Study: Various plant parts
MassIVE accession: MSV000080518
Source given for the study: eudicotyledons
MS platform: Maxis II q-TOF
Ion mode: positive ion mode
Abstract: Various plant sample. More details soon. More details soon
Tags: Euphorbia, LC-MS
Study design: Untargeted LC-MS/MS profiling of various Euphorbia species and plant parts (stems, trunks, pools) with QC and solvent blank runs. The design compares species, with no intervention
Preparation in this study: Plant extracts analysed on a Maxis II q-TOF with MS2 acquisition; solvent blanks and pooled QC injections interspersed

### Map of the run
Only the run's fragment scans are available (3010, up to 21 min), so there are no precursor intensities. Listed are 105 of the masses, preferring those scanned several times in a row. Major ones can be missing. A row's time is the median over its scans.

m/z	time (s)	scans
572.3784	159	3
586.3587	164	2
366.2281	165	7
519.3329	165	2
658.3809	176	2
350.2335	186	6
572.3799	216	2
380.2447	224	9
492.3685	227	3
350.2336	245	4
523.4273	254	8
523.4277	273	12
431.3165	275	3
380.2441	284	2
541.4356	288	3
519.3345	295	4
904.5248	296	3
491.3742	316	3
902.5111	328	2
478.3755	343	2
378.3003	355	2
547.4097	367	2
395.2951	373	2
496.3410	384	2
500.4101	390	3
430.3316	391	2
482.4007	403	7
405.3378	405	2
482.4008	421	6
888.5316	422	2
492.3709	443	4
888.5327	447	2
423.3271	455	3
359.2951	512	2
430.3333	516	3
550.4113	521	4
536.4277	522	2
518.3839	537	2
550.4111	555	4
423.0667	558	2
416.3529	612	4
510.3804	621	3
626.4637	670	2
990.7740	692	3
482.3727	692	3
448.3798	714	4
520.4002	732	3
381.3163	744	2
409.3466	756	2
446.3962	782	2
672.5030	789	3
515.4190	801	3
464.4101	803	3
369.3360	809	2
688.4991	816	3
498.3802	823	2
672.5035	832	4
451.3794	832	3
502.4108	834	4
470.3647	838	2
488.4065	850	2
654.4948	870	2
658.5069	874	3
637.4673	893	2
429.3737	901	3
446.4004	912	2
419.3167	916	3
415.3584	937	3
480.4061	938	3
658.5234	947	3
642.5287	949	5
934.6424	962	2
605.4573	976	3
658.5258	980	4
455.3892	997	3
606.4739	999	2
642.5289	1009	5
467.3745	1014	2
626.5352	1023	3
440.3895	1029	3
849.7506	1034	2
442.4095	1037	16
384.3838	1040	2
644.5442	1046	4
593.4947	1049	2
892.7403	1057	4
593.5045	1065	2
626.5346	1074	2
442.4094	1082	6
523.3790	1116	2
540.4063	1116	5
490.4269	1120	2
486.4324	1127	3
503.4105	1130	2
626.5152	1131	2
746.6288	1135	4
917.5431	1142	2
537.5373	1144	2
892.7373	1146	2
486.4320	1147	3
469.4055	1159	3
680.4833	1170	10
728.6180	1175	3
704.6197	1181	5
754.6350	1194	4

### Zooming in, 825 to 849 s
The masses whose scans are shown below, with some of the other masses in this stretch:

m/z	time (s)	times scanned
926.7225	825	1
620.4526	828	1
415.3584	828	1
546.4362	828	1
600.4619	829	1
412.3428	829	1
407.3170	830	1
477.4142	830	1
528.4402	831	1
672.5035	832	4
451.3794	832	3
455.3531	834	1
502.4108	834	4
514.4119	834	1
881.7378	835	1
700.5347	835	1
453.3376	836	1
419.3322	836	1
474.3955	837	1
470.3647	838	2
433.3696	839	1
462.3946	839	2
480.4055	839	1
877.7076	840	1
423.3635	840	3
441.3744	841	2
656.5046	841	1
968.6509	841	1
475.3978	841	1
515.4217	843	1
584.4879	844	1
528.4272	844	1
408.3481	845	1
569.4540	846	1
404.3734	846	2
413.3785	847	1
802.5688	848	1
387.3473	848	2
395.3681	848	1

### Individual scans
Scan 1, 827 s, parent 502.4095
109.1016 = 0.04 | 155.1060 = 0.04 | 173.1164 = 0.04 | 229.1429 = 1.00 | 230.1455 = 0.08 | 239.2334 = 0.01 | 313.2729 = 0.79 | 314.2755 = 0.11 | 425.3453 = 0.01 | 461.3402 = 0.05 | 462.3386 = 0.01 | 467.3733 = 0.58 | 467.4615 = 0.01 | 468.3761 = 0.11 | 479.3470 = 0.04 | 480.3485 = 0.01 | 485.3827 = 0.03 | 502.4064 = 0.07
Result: Precursor loses H2O + NH3 to 467.3733. Ion formula probably C28H56NO6+.

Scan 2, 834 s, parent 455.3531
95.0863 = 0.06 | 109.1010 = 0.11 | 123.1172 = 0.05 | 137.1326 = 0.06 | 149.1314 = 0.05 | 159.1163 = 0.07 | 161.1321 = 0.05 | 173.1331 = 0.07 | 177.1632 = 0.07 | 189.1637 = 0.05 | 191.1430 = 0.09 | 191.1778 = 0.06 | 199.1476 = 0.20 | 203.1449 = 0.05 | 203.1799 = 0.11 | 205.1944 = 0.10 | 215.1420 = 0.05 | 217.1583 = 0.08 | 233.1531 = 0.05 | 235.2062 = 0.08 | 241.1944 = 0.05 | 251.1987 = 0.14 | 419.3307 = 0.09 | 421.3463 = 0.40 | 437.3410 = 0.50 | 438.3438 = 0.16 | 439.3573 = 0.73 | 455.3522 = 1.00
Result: Precursor loses H2O to 437.3410, 2 H2O to 419.3307. Ion formula C30H47O3+; adduct and structure open.

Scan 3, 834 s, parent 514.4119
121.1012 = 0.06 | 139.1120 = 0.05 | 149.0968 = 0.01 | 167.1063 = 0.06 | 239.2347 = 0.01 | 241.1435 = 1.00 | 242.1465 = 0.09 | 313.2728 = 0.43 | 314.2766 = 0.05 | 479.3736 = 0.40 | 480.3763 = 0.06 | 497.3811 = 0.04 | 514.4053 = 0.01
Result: Precursor loses H2O + NH3 to 479.3736. Ion formula probably C29H56NO6+.

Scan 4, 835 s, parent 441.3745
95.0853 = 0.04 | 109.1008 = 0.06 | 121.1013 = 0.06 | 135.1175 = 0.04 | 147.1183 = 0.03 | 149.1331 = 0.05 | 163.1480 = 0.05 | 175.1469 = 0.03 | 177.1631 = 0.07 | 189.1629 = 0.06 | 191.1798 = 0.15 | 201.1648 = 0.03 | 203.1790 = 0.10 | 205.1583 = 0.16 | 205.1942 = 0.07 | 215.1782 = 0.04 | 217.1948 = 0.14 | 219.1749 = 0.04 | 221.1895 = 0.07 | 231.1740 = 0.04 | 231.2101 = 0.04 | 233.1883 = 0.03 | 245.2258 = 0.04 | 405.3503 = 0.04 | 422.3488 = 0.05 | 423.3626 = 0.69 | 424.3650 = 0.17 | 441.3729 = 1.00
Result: Fragments: 423.3626 C30H47O+, 205.1583 C14H21O+. Ion formula C30H49O2+; adduct and structure open. Confidence 1.00.

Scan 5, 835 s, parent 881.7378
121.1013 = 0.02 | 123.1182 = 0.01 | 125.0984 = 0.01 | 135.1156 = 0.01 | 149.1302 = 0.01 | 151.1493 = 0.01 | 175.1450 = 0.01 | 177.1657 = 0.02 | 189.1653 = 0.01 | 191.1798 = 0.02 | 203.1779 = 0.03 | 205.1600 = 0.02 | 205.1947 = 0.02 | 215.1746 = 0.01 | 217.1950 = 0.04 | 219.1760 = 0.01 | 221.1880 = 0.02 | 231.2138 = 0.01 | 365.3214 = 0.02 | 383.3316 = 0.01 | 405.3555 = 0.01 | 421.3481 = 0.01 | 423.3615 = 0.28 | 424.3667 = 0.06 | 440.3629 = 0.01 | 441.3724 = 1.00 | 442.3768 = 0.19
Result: Likely formula C30H48O2 ([2M+H]+, ion C60H97O4+). This ion alone may not settle the call. Confidence 0.83.

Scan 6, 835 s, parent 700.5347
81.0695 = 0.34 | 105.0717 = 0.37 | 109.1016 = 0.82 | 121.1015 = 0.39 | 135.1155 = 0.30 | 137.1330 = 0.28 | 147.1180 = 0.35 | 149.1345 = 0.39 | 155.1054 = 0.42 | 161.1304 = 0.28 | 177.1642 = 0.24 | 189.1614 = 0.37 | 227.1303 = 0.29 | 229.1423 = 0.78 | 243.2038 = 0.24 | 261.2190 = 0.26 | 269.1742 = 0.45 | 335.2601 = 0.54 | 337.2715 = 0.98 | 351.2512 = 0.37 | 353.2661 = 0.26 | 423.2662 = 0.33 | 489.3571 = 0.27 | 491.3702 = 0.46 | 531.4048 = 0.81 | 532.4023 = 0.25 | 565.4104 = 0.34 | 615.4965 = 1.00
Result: Low-mass fragments fit 137.1330 C10H17+, 109.1016 C8H13+, 81.0695 C6H9+. No confident formula. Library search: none.

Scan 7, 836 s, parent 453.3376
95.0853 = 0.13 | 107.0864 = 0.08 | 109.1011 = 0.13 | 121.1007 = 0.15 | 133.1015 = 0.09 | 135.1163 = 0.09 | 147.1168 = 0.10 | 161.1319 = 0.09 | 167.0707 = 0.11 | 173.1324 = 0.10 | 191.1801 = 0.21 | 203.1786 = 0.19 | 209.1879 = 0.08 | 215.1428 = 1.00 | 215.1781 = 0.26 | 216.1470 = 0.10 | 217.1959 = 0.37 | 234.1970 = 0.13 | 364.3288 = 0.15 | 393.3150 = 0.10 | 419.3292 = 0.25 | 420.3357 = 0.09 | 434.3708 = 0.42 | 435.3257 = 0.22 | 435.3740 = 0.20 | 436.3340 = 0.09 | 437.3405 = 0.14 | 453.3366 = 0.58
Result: Precursor loses H2O to 435.3257, C2H4O2 to 393.3150. Fragments: 435.3257 C30H43O2+, 217.1959 C16H25+, 215.1428 C15H19O+. Ion formula probably C30H45O3+. Confidence 0.82.

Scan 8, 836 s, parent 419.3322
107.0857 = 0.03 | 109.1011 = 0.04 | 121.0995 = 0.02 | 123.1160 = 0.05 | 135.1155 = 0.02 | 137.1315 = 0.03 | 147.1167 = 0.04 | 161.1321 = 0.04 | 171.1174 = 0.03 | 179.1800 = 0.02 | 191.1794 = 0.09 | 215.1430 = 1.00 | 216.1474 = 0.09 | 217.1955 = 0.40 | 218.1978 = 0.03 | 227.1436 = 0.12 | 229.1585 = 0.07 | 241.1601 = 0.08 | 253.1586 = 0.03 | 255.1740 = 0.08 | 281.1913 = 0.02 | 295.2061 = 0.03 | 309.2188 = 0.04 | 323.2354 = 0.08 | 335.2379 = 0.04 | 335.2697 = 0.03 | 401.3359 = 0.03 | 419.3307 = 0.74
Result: Ion formula probably C30H43O+. Possibly formed in the source. Confidence 0.54.

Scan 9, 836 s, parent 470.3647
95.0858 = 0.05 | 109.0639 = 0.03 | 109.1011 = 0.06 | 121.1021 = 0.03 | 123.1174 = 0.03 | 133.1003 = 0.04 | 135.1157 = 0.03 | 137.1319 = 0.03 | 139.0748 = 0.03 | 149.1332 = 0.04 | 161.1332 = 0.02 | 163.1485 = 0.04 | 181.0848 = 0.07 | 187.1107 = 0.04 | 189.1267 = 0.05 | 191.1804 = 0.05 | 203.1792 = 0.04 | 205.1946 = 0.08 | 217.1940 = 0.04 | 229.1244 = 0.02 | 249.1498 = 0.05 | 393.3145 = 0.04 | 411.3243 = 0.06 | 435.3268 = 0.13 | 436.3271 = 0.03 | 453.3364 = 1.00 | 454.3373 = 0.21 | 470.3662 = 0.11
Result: Precursor loses NH3 to 453.3364, H2O + NH3 to 435.3268. Ranked ion formulas (unconfirmed): C30H48NO3+, score 0.84. Assuming C30H48NO3+: assigned ions: 453.3364 C30H45O3+, 435.3268 C30H43O2+, 411.3243 C28H43O2+, 249.1498 C15H21O3+, 205.1946 C15H25+, 109.1011 C8H13+. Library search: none.

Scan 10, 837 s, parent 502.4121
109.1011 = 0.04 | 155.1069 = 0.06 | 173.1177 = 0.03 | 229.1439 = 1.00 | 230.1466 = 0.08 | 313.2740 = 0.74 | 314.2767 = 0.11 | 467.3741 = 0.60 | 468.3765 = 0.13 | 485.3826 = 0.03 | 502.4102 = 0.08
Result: Precursor loses H2O + NH3 to 467.3741. Assigned ions: 313.2740 C19H37O3+, 229.1439 C12H21O4+. Ion formula probably C28H56NO6+.

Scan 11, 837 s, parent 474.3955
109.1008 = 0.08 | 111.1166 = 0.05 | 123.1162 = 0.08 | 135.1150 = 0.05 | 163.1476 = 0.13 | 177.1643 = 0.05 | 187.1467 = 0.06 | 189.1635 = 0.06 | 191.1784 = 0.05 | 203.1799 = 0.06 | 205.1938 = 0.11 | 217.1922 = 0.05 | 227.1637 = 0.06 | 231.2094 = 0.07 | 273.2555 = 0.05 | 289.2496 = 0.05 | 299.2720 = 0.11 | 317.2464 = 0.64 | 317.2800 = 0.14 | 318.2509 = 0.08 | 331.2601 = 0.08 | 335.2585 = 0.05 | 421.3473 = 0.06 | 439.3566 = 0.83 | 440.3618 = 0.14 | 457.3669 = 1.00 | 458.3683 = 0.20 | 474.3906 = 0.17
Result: Ion formula C30H52NO3+; adduct and structure open. Confidence 1.00.

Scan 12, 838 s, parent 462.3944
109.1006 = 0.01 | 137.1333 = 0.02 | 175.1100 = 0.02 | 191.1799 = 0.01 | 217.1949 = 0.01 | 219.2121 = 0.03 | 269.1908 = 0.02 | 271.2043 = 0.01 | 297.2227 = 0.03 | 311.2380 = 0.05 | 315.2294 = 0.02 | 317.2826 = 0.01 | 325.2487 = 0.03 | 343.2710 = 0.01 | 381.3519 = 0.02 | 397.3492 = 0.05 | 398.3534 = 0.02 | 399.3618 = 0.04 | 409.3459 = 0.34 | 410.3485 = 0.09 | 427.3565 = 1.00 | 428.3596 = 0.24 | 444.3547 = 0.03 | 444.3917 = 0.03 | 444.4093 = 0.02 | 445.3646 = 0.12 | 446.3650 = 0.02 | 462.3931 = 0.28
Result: Fragments: 427.3565 C29H47O2+, 409.3459 C29H45O+, 399.3618 C28H47O+. Likely formula C29H48O3 ([M+NH4]+, ion C29H52NO3+). Confidence 0.98.

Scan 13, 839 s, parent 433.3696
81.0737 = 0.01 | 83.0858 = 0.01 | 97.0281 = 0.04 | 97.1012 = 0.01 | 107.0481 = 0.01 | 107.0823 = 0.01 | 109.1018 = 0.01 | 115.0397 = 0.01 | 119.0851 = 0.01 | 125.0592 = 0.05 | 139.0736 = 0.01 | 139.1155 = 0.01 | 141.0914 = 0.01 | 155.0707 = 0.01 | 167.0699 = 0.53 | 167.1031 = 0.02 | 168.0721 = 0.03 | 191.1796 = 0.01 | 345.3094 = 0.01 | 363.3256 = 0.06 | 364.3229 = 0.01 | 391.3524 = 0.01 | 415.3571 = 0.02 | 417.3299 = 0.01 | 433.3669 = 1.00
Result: Ion formula probably C28H49O3+. Confidence 0.55.
Candidates for C28H48O3 [M+H]+, with the chance of each:
  Cc1c(C)c2c(c(O)c1O)CCC(C)(CCCC(C)CCCC(C)CCCC(C)C)O2: 13%
  CC1=C(C)C2(O)OC(C)(CCCC(C)CCCC(C)CCCC(C)C)CCC2=CC1=O: 4%
  COc1cc2c(c(C)c1O)OC(C)(CCCC(C)CCCC(C)CCCC(C)C)CC2: 3%
  none of these: 80%

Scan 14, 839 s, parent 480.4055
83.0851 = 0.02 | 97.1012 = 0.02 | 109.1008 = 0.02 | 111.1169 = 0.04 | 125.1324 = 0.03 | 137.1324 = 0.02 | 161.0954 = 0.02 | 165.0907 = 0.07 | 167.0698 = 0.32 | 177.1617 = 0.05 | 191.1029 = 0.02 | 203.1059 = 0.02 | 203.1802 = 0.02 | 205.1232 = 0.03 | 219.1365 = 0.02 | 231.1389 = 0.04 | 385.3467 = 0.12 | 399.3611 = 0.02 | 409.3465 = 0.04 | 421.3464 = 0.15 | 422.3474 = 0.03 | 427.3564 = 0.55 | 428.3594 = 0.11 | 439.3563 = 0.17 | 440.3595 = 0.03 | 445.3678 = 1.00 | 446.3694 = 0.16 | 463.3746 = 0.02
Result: Precursor loses H2O + NH3 to 445.3678. Ion formula probably C29H54NO4+. This ion alone may not settle the call. Confidence 0.82.

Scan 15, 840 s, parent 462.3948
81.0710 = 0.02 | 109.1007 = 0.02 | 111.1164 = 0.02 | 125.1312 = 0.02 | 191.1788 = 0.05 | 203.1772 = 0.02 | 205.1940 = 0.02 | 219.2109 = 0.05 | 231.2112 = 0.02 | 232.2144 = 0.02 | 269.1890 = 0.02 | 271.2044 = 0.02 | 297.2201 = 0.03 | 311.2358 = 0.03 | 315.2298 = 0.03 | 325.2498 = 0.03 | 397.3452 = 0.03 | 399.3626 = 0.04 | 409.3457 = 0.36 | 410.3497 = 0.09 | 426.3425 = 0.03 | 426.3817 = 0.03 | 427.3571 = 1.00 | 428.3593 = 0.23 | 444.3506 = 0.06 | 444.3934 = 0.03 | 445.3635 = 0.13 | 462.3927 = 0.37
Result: Likely formula C29H48O3 ([M+NH4]+, ion C29H52NO3+). Confidence 0.97.

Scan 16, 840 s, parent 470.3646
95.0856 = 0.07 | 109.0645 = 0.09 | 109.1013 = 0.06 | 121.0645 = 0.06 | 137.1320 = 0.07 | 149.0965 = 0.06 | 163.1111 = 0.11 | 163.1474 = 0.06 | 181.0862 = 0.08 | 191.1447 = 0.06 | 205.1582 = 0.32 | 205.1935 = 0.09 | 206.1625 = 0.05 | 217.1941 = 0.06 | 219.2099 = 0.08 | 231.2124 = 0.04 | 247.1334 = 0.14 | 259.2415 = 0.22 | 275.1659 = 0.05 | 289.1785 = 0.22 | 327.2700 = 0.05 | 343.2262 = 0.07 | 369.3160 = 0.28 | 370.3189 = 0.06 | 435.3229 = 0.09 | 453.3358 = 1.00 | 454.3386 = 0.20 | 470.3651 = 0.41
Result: Precursor loses NH3 to 453.3358. Ranked ion formulas (unconfirmed): C30H48NO3+, score 0.85. Assuming C30H48NO3+: fragments: 453.3358 C30H45O3+, 369.3160 C26H41O+, 289.1785 C18H25O3+, 259.2415 C19H31+, 247.1334 C15H19O3+, 205.1582 C14H21O+. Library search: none.

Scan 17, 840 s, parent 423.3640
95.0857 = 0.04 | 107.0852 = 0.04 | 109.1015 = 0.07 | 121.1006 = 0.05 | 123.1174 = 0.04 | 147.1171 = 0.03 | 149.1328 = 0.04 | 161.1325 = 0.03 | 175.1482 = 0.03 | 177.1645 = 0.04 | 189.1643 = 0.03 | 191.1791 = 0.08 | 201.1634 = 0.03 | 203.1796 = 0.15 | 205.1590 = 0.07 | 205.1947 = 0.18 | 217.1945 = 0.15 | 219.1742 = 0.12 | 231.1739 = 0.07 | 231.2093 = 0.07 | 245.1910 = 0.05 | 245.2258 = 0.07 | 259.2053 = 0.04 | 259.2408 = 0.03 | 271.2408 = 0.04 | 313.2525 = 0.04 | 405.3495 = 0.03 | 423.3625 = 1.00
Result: Fragments: 231.1739 C16H23O+, 219.1742 C15H23O+, 217.1945 C16H25+, 205.1947 C15H25+, 203.1796 C15H23+, 191.1791 C14H23+. Ion formula C30H47O+; adduct and structure open. Confidence 1.00. Likely class: Prenol lipids.

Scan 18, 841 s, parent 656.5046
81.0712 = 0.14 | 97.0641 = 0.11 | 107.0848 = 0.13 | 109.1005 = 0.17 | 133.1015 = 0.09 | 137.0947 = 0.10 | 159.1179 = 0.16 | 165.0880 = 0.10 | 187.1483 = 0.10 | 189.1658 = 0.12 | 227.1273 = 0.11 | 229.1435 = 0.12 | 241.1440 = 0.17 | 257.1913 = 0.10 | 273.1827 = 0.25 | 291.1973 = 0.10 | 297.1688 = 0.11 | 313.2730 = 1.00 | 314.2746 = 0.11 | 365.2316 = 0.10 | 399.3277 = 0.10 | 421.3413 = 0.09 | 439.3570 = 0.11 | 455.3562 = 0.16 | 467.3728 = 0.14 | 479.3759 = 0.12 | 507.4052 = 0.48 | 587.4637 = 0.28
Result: Low-mass fragments fit 109.1005 C8H13+, 107.0848 C8H11+. No confident formula. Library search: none.

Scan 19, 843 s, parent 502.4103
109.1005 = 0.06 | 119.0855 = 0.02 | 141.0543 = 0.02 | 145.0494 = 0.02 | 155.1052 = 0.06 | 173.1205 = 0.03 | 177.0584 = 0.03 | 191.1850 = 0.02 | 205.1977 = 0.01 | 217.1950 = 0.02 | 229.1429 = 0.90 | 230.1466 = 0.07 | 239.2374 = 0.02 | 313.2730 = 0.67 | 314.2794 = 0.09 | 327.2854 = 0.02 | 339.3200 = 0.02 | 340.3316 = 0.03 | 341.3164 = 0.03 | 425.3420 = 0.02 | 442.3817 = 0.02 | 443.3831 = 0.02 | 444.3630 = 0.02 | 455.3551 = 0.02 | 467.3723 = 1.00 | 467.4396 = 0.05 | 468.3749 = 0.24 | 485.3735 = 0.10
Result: Precursor loses H2O + NH3 to 467.3723. Ion formula probably C28H56NO6+.

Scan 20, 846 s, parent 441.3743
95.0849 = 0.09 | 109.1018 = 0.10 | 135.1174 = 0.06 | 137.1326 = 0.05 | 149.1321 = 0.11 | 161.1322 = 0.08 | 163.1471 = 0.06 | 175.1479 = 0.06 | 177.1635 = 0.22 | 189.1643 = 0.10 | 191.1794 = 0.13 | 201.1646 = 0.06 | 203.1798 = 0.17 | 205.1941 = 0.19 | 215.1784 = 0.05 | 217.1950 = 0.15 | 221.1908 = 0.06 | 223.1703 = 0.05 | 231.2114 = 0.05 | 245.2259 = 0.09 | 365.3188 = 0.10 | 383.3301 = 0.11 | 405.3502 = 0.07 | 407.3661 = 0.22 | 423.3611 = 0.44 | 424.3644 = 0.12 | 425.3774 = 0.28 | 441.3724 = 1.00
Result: Ion formula C30H49O2+; adduct and structure open. Confidence 1.00.

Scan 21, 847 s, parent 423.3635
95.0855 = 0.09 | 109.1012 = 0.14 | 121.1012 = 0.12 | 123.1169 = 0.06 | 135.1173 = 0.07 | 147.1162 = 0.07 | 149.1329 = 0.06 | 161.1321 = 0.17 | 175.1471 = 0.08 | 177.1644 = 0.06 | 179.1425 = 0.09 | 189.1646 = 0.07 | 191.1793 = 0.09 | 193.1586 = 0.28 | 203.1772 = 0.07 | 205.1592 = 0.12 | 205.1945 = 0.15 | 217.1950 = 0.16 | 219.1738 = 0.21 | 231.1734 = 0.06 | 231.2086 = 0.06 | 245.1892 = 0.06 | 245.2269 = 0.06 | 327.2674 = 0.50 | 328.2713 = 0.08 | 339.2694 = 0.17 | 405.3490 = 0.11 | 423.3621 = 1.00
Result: Assigned ions: 339.2694 C24H35O+, 327.2674 C23H35O+, 219.1738 C15H23O+, 217.1950 C16H25+, 205.1945 C15H25+, 193.1586 C13H21O+. Ion formula probably C30H47O+. Confidence 0.88.

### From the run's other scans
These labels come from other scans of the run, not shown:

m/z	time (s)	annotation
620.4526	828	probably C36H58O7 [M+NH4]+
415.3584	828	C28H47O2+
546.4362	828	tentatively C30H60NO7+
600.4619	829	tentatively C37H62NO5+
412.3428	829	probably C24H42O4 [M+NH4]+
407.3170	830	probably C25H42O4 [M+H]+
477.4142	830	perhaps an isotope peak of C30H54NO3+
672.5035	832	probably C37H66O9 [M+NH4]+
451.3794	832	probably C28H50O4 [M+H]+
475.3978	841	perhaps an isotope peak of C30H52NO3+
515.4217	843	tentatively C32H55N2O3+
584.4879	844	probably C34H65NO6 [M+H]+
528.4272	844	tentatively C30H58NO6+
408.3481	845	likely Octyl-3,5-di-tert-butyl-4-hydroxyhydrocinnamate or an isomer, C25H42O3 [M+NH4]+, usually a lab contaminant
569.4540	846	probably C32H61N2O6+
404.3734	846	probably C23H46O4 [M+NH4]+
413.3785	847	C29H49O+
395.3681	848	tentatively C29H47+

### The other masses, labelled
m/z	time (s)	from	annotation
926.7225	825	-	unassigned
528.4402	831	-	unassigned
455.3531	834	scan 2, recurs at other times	probably C30H47O3+ (perhaps background, or a peak's tail)
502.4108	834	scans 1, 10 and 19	tentatively C28H56NO6+
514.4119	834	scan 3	tentatively C29H56NO6+
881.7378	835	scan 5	probably C30H48O2 [2M+H]+
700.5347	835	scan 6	unassigned
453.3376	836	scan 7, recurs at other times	tentatively C30H45O3+ (perhaps background, or a peak's tail)
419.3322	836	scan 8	tentatively C30H43O+
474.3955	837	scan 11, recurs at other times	C30H52NO3+ (perhaps background, or a peak's tail)
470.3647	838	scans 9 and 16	unassigned
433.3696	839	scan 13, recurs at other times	tentatively C28H49O3+ (perhaps background, or a peak's tail)
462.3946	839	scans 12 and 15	probably C29H48O3 [M+NH4]+
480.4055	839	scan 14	tentatively C29H54NO4+
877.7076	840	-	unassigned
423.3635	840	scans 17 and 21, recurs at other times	C30H47O+ (perhaps background, or a peak's tail)
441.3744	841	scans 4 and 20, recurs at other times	C30H49O2+ (perhaps background, or a peak's tail)
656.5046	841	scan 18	unassigned
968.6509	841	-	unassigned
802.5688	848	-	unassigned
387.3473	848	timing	probably [M+H]+ of the molecule that gives 404.3734 (C23H46O4)

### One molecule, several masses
- At 846 s, 2 masses probably come from one molecule, C23H46O4: 404.3734 [M+NH4]+ and 387.3473 [M+H]+.